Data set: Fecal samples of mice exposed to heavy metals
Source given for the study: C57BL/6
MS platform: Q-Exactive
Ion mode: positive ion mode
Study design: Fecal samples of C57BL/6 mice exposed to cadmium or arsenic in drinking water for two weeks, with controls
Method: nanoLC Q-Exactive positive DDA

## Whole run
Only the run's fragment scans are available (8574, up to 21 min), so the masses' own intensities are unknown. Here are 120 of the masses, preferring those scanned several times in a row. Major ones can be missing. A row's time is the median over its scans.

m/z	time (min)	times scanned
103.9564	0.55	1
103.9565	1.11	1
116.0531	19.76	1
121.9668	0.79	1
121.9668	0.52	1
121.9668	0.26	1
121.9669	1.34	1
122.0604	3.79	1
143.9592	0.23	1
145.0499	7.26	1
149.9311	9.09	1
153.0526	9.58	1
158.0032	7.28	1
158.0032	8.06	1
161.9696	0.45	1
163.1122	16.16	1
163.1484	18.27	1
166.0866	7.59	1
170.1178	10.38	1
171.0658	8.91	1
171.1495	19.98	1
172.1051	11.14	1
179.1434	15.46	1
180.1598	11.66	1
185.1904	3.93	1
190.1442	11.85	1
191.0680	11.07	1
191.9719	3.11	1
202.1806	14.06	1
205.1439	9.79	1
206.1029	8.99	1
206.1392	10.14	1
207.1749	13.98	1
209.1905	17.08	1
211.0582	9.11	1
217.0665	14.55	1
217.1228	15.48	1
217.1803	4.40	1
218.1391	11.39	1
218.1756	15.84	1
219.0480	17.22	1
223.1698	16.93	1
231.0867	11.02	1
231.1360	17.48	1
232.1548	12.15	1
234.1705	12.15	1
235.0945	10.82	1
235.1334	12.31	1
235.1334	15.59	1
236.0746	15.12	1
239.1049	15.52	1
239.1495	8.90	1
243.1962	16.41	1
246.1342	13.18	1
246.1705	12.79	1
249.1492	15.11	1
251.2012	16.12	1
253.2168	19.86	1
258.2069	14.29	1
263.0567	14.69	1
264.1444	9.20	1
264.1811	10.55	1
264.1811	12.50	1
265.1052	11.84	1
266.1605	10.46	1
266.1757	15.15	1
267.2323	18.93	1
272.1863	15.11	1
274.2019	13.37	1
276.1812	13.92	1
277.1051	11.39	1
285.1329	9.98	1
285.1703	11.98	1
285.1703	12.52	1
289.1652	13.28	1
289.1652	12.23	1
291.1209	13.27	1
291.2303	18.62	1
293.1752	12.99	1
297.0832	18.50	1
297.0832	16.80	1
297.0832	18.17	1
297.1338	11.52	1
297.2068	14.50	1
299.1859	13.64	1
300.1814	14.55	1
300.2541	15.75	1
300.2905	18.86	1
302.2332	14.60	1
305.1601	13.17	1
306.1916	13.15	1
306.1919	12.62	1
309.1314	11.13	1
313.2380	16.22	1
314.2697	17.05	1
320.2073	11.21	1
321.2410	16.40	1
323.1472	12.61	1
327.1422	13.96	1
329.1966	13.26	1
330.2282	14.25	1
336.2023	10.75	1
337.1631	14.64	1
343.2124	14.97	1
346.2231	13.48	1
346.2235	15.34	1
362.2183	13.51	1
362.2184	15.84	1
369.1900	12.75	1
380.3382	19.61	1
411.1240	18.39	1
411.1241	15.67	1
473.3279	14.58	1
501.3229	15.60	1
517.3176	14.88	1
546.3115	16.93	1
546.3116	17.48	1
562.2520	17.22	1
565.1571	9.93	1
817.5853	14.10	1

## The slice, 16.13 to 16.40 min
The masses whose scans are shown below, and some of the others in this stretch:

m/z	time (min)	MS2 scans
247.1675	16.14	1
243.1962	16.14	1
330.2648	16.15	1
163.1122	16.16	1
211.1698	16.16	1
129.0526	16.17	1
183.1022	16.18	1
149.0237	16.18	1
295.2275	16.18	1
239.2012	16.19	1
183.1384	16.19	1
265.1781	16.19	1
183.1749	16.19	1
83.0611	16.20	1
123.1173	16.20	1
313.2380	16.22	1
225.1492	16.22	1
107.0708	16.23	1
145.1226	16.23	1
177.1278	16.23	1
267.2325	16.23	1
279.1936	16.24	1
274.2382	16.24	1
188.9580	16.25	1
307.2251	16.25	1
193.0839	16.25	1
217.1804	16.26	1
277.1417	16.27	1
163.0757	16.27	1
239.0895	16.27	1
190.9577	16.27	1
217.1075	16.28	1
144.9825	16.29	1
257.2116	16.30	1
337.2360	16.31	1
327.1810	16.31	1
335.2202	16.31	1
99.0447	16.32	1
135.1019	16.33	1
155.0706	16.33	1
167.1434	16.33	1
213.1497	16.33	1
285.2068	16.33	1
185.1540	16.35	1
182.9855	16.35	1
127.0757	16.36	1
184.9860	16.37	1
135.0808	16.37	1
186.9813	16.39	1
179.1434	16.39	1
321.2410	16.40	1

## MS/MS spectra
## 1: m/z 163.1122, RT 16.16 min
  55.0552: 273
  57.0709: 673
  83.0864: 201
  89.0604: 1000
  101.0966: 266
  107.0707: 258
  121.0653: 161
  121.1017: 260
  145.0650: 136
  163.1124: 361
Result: The ion is C11H15O+.

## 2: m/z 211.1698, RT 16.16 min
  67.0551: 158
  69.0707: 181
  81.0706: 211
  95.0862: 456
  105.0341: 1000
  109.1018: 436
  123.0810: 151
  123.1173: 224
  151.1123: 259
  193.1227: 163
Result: Ion C13H23O2+, likely [M+H]+ of C13H22O2; structure open. (p = 0.84).
Assigned peaks:
- 67.0551 C5H7+
- 69.0707 C5H9+
- 81.0706 C6H9+
- 95.0862 C7H11+
- 109.1018 C8H13+
- 123.0810 C8H11O+ (loss of C5H12O)
- 123.1173 C9H15+ (loss of C4H8O2)
- 151.1123 C10H15O+ (loss of C3H8O)

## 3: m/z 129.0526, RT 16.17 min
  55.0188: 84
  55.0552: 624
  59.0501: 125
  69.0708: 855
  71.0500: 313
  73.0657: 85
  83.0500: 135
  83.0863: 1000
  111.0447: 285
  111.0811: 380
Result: The ion is C4H10NaO3+. Another ion of the same compound would help confirm this. Much of the strong signal is not assigned to this ion.

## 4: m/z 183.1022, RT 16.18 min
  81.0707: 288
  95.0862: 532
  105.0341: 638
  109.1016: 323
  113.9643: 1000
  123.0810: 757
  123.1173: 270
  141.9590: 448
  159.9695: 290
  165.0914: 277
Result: Ion C10H15O3+, likely [M+H]+ of C10H14O3; structure open. (p = 0.97).
Assigned peaks:
- 81.0707 C6H9+
- 95.0862 C7H11+ (loss of C3H4O3)
- 105.0341 C7H5O+
- 109.1016 C8H13+ (loss of C2H2O3)
- 123.0810 C8H11O+ (loss of C2H4O2)
- 165.0914 C10H13O2+ (loss of H2O)

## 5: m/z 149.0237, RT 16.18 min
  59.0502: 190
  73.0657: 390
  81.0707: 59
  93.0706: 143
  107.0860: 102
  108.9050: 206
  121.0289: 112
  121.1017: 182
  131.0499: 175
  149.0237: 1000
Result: The ion is C8H5O3+. A better scan would help confirm this.

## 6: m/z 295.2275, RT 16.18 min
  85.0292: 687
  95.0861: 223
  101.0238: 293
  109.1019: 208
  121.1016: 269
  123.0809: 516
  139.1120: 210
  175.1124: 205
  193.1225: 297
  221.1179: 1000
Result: The ion is C18H31O3+. (p = 1.00).
Assigned peaks:
- 85.0292 C4H5O2+
- 95.0861 C7H11+
- 101.0238 C4H5O3+
- 109.1019 C8H13+
- 121.1016 C9H13+
- 123.0809 C8H11O+
- 139.1120 C9H15O+

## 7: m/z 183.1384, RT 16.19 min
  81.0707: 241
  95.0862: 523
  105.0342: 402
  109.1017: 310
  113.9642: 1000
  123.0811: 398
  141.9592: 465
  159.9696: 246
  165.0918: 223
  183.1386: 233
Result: Ion C11H19O2+, likely [M+H]+ of C11H18O2; structure open. (p = 0.91).
Assigned peaks:
- 81.0707 C6H9+
- 95.0862 C7H11+ (loss of C4H8O2)
- 109.1017 C8H13+ (loss of C3H6O2)
- 123.0811 C8H11O+ (loss of C3H8O)
- 183.1386 precursor

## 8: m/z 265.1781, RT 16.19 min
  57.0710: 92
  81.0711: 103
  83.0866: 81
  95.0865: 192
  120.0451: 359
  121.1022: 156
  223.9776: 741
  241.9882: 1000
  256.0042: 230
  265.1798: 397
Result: Tentative composition C14H26NaO3+. A better scan would help confirm this. Much of the strong signal is not assigned to this ion.

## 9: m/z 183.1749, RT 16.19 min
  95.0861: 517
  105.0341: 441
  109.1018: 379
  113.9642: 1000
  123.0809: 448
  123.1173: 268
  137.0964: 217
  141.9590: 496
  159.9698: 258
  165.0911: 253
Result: Ion C12H23O+, likely [M+H]+ of C12H22O; structure open. Much of the strong signal is not assigned to this ion.

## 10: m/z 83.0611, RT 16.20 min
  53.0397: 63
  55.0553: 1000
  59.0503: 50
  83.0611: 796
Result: Ion C4H7N2+, likely [M+H]+ of C4H6N2; structure open.

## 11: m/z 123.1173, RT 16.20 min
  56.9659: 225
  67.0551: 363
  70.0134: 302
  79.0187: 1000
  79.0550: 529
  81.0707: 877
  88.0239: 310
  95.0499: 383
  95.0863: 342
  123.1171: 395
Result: The ion is C9H15+. A better scan would help confirm this.

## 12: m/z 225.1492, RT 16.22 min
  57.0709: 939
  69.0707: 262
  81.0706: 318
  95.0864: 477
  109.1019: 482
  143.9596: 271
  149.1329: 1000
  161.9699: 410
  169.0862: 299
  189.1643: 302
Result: Ion C13H21O3+, likely [M+H]+ of C13H20O3; structure open. (p = 0.74).
Assigned peaks:
- 57.0709 C4H9+
- 69.0707 C5H9+
- 81.0706 C6H9+
- 95.0864 C7H11+
- 109.1019 C8H13+
- 149.1329 C11H17+ (loss of C2H4O3)
- 169.0862 C9H13O3+ (loss of C4H8)

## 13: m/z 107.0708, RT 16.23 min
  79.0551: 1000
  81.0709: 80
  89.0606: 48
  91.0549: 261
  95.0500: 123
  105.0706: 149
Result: Ion C4H11O3+, likely [M+H]+ of C4H10O3; structure open. Much of the strong signal is not assigned to this ion.

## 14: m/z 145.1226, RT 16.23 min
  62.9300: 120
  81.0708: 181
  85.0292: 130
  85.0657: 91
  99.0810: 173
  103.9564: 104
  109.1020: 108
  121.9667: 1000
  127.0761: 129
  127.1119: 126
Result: Ion C8H17O2+, likely [M+H]+ of C8H16O2; structure open. Much of the strong signal is not assigned to this ion.

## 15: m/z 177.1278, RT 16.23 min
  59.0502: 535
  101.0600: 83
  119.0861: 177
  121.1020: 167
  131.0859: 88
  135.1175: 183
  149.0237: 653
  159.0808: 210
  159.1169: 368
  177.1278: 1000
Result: The ion is C12H17O+. (p = 1.00).
Assigned peaks:
- 59.0502 C3H7O+
- 119.0861 C9H11+ (loss of C3H6O)
- 121.1020 C9H13+ (loss of C3H4O)
- 131.0859 C10H11+ (loss of C2H6O)
- 135.1175 C10H15+ (loss of C2H2O)
- 159.1169 C12H15+ (loss of H2O)
- 177.1278 precursor

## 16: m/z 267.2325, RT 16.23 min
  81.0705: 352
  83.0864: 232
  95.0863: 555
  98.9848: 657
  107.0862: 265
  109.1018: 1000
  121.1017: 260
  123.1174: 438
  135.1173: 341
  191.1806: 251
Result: Ion C17H31O2+, likely [M+H]+ of C17H30O2; structure open. (p = 0.79).
Assigned peaks:
- 81.0705 C6H9+
- 83.0864 C6H11+
- 95.0863 C7H11+
- 107.0862 C8H11+
- 109.1018 C8H13+
- 121.1017 C9H13+
- 123.1174 C9H15+
- 135.1173 C10H15+
- 191.1806 C14H23+ (loss of C3H8O2)

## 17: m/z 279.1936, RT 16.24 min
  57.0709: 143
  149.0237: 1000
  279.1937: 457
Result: The ion is C15H28NaO3+. Another ion of the same compound would help confirm this.

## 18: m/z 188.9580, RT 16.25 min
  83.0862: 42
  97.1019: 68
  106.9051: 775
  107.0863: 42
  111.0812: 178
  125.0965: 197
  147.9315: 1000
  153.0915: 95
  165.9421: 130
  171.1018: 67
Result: Reads as inorganic or metal-containing ion. (p = 0.80)

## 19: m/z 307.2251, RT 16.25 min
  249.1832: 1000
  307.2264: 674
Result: Ion C17H32NaO3+, likely [M+Na]+ of C17H32O3; structure open. (p = 0.74).
Assigned peaks:
- 249.1832 C14H26NaO2+ (loss of C3H6O)
- 307.2264 precursor

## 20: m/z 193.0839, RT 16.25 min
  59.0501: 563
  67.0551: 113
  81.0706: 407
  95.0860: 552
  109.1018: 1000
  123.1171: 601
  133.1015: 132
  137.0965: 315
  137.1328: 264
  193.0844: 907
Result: Ion C9H14NaO3+, likely [M+Na]+ of C9H14O3; structure open. Another ion of the same compound would help confirm this. (p = 0.85).
Assigned peaks:
- 59.0501 C3H7O+
- 67.0551 C5H7+
- 81.0706 C6H9+
- 95.0860 C7H11+ (loss of C2H3NaO3)
- 109.1018 C8H13+ (loss of CHNaO3)
- 193.0844 precursor

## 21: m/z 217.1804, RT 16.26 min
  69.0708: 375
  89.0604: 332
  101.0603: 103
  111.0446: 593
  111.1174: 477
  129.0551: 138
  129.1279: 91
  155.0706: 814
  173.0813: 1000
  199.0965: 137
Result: Ion C12H25O3+, likely [M+H]+ of C12H24O3; structure open.

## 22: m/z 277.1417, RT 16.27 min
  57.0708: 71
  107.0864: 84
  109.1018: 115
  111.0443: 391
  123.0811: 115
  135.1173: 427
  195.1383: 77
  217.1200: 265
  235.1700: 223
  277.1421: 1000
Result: Ion C14H22NaO4+, likely [M+Na]+ of C14H22O4; structure open. (p = 0.83).
Assigned peaks:
- 57.0708 C4H9+
- 107.0864 C8H11+
- 109.1018 C8H13+
- 111.0443 C6H7O2+
- 123.0811 C8H11O+
- 135.1173 C10H15+
- 195.1383 C12H19O2+ (loss of C2H3NaO2)
- 277.1421 precursor

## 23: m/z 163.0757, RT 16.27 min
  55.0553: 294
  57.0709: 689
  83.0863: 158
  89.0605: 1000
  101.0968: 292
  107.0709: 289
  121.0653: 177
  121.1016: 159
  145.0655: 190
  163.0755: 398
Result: The ion is C10H11O2+.

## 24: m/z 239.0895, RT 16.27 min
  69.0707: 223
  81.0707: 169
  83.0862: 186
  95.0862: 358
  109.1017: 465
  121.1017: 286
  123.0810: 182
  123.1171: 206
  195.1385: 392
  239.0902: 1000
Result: Ion C10H16NaO5+, likely [M+Na]+ of C10H16O5; structure open. (p = 0.74).
Assigned peaks:
- 69.0707 C5H9+
- 81.0707 C6H9+
- 83.0862 C6H11+
- 95.0862 C7H11+
- 109.1017 C8H13+
- 121.1017 C9H13+
- 123.0810 C8H11O+
- 239.0902 precursor

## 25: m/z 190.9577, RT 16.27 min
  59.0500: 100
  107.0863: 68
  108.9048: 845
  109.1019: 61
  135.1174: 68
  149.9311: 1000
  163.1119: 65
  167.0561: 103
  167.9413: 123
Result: Unknown.

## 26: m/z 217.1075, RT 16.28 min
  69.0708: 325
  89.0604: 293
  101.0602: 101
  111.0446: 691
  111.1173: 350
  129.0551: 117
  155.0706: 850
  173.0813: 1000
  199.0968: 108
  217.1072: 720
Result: Ion C10H17O5+, likely [M+H]+ of C10H16O5; structure open. (p = 0.80).
Possible structures (probability):
- 31% Lactone G (AA-DEG), O=C1CCCCC(=O)OCCOCCO1 as [M+H]+
- 8% bis(2-hydroxyethyl) hexanedioate, O=C(CCCCC(=O)OCCO)OCCO as [M+H-H2O]+
- 61% something else
Assigned peaks:
- 69.0708 C5H9+
- 89.0604 C4H9O2+
- 101.0602 C5H9O2+
- 111.0446 C6H7O2+
- 111.1173 C8H15+
- 129.0551 C6H9O3+ (loss of C4H8O2)
- 155.0706 C8H11O3+ (loss of C2H6O2)
- 173.0813 C8H13O4+ (loss of C2H4O)
- 199.0968 C10H15O4+ (loss of H2O)
- 217.1072 precursor

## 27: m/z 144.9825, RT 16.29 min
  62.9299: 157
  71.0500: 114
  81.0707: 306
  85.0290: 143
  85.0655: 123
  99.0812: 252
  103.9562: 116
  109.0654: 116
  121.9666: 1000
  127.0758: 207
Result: No confident match or formula.

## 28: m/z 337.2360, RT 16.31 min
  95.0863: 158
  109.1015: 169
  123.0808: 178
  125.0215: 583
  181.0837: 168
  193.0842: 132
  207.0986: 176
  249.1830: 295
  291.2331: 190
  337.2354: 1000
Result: Tentative composition C18H34NaO4+. (p = 0.81).
Possible structures for C18H34O4 [M+Na]+ (probability):
- 17% CCCCC(CC)CC1(C)CC(CC)C(CC(=O)OC)OO1
- 4% 18-hydroxy-(9,10)-epoxy-octadecanoate, O=C(O)CCCCCCCC1OC1CCCCCCCCO
- 79% something else
Assigned peaks:
- 95.0863 C7H11+
- 109.1015 C8H13+
- 123.0808 C8H11O+
- 125.0215 C4H6NaO3+
- 181.0837 C8H14NaO3+
- 193.0842 C9H14NaO3+
- 249.1830 C14H26NaO2+ (loss of C4H8O2)
- 337.2354 precursor

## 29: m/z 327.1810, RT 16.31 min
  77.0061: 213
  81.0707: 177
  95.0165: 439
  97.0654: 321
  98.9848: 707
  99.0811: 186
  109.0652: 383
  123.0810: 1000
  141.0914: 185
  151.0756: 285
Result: Small ions: 99.0811 C6H11O+, 97.0654 C6H9O+, 81.0707 C6H9+.

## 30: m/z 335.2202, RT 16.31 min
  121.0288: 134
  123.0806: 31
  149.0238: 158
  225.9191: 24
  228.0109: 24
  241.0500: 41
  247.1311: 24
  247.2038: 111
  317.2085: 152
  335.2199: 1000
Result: Ion C18H32NaO4+, likely [M+Na]+ of C18H32O4; structure open.

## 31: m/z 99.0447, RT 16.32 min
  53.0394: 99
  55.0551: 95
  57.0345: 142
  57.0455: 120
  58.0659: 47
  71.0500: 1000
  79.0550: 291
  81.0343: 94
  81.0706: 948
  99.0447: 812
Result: The ion is C5H7O2+.

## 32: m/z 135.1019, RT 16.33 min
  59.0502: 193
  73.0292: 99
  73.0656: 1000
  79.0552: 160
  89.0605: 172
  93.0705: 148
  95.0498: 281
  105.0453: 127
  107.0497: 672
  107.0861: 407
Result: Likely 2-(2-Ethoxyethoxy)ethanol, CCOCCOCCO (C6H14O3, [M+H]+).

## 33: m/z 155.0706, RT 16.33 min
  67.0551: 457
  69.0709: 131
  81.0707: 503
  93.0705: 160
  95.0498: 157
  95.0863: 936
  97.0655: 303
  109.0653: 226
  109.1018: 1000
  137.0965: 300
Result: Ion C8H11O3+, likely [M+H]+ of C8H10O3; structure open. (p = 0.75).
Assigned peaks:
- 67.0551 C5H7+ (loss of C3H4O3)
- 69.0709 C5H9+ (loss of C3H2O3)
- 81.0707 C6H9+ (loss of C2H2O3)
- 93.0705 C7H9+ (loss of CH2O3)
- 95.0498 C6H7O+ (loss of C2H4O2)
- 97.0655 C6H9O+ (loss of C2H2O2)
- 109.0653 C7H9O+ (loss of CH2O2)

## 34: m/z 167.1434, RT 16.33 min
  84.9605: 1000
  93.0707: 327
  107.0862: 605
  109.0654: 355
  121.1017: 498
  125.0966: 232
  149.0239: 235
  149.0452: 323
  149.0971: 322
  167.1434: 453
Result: The ion is C11H19O+. (p = 1.00).
Assigned peaks:
- 93.0707 C7H9+ (loss of C4H10O)
- 107.0862 C8H11+ (loss of C3H8O)
- 109.0654 C7H9O+ (loss of C4H10)
- 121.1017 C9H13+ (loss of C2H6O)
- 125.0966 C8H13O+ (loss of C3H6)
- 167.1434 precursor

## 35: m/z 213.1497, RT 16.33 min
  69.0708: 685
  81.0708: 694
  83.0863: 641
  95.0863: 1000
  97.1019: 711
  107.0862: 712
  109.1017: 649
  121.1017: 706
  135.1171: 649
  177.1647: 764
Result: Small ions: 135.1171 C10H15+, 121.1017 C9H13+, 109.1017 C8H13+, 107.0862 C8H11+, 97.1019 C7H13+, 95.0863 C7H11+, 83.0863 C6H11+, 81.0708 C6H9+, 69.0708 C5H9+.

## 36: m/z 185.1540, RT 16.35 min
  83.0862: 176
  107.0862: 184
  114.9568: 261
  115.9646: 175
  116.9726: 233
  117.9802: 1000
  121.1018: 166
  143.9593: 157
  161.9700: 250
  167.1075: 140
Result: Ion C11H21O2+, likely [M+H]+ of C11H20O2; structure open.

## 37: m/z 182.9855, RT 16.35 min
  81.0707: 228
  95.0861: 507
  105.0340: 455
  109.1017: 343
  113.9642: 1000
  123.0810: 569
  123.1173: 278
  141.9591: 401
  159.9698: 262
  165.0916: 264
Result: Unassigned.

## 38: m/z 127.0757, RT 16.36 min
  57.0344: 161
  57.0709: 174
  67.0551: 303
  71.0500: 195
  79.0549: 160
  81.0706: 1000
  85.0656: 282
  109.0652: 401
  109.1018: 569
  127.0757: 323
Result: Ion C7H11O2+, likely [M+H]+ of C7H10O2; structure open. (p = 0.87).
Assigned peaks:
- 57.0344 C3H5O+ (loss of C4H6O)
- 57.0709 C4H9+ (loss of C3H2O2)
- 67.0551 C5H7+ (loss of C2H4O2)
- 71.0500 C4H7O+ (loss of C3H4O)
- 79.0549 C6H7+ (loss of CH4O2)
- 81.0706 C6H9+ (loss of CH2O2)
- 85.0656 C5H9O+ (loss of C2H2O)
- 109.0652 C7H9O+ (loss of H2O)
- 127.0757 precursor

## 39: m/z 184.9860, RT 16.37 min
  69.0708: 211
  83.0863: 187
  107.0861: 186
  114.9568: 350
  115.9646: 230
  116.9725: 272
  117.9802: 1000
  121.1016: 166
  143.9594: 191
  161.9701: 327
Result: No annotation.

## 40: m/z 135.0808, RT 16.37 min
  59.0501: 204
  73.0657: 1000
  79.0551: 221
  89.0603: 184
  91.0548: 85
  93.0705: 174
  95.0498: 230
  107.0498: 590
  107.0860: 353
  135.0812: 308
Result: The ion is C9H11O+. (p = 1.00).
Assigned peaks:
- 59.0501 C3H7O+ (loss of C6H4)
- 79.0551 C6H7+ (loss of C3H4O)
- 91.0548 C7H7+ (loss of C2H4O)
- 93.0705 C7H9+ (loss of C2H2O)
- 95.0498 C6H7O+ (loss of C3H4)
- 107.0498 C7H7O+ (loss of C2H4)
- 107.0860 C8H11+ (loss of CO)
- 135.0812 precursor

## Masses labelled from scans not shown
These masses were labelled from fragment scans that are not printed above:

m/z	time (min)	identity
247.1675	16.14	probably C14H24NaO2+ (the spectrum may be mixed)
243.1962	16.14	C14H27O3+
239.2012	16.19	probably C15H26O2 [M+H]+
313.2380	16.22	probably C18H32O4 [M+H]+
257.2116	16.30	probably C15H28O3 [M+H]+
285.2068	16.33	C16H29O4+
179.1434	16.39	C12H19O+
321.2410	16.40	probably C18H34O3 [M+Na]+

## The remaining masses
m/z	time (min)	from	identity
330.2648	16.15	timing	probably [M+NH4]+ of the molecule that gives 313.2380 (C18H32O4)
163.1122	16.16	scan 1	probably C11H15O+
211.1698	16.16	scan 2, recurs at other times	probably C13H22O2 [M+H]+ (perhaps background, or a peak's tail)
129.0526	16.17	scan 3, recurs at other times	probably C4H10NaO3+ (the spectrum may be mixed) (perhaps background, or a peak's tail)
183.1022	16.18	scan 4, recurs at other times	probably C10H14O3 [M+H]+ (perhaps background, or a peak's tail)
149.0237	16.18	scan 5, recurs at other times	probably C8H5O3+ (perhaps background, or a peak's tail)
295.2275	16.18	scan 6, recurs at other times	C18H31O3+ (perhaps background, or a peak's tail)
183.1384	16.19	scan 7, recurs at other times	probably C11H18O2 [M+H]+ (perhaps background, or a peak's tail)
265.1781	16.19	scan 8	tentatively C14H26NaO3+ (the spectrum may be mixed)
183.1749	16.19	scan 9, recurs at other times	probably C12H22O [M+H]+ (the spectrum may be mixed) (perhaps background, or a peak's tail)
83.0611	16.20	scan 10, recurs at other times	probably C4H6N2 [M+H]+ (perhaps background, or a peak's tail)
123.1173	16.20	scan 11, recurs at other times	probably C9H15+ (perhaps background, or a peak's tail)
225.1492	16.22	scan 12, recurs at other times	probably C13H20O3 [M+H]+ (perhaps background, or a peak's tail)
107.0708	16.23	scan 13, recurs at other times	probably C4H10O3 [M+H]+ (the spectrum may be mixed) (perhaps background, or a peak's tail)
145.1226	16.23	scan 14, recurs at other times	probably C8H16O2 [M+H]+ (the spectrum may be mixed) (perhaps background, or a peak's tail)
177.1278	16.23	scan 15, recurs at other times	C12H17O+ (perhaps background, or a peak's tail)
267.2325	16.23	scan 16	probably C17H30O2 [M+H]+
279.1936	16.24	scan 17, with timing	probably [M+Na]+ of the molecule that gives 257.2116 (C15H28O3)
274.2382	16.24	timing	probably [M+NH4]+ of the molecule that gives 257.2116 (C15H28O3)
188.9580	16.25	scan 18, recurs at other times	probably an inorganic or metal-containing ion (perhaps background, or a peak's tail)
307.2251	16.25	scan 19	probably C17H32O3 [M+Na]+
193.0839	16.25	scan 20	probably C9H14O3 [M+Na]+
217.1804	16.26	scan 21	probably C12H24O3 [M+H]+
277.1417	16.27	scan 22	probably C14H22O4 [M+Na]+
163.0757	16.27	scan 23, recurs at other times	probably C10H11O2+ (perhaps background, or a peak's tail)
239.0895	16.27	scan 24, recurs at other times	probably C10H16O5 [M+Na]+ (perhaps background, or a peak's tail)
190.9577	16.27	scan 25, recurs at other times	unknown (perhaps background, or a peak's tail)
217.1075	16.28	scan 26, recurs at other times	probably C10H16O5 [M+H]+ (perhaps background, or a peak's tail)
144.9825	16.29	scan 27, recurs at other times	unknown (perhaps background, or a peak's tail)
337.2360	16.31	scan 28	tentatively C18H34NaO4+
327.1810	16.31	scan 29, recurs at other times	unknown (perhaps background, or a peak's tail)
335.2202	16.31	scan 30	probably C18H32O4 [M+Na]+
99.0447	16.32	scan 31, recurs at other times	probably C5H7O2+ (perhaps background, or a peak's tail)
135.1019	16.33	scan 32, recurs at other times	likely 2-(2-Ethoxyethoxy)ethanol, C6H14O3 [M+H]+, usually a lab contaminant (perhaps background, or a peak's tail)
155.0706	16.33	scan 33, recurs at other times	probably C8H10O3 [M+H]+ (perhaps background, or a peak's tail)
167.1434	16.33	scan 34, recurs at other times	C11H19O+ (perhaps background, or a peak's tail)
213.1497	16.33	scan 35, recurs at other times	unknown (perhaps background, or a peak's tail)
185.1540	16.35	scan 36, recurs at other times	probably C11H20O2 [M+H]+ (perhaps background, or a peak's tail)
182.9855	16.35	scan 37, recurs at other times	unknown (perhaps background, or a peak's tail)
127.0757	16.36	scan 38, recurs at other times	probably C7H10O2 [M+H]+ (perhaps background, or a peak's tail)
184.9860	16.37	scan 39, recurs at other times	unknown (perhaps background, or a peak's tail)
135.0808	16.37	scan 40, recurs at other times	C9H11O+ (perhaps background, or a peak's tail)
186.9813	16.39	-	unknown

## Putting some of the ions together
- At 16.22 min, 2 masses probably come from one molecule, C18H32O4: 313.2380 [M+H]+ and 330.2648 [M+NH4]+.
- At 16.30 min, 3 masses probably come from one molecule, C15H28O3: 257.2116 [M+H]+, 279.1936 [M+Na]+ and 274.2382 [M+NH4]+.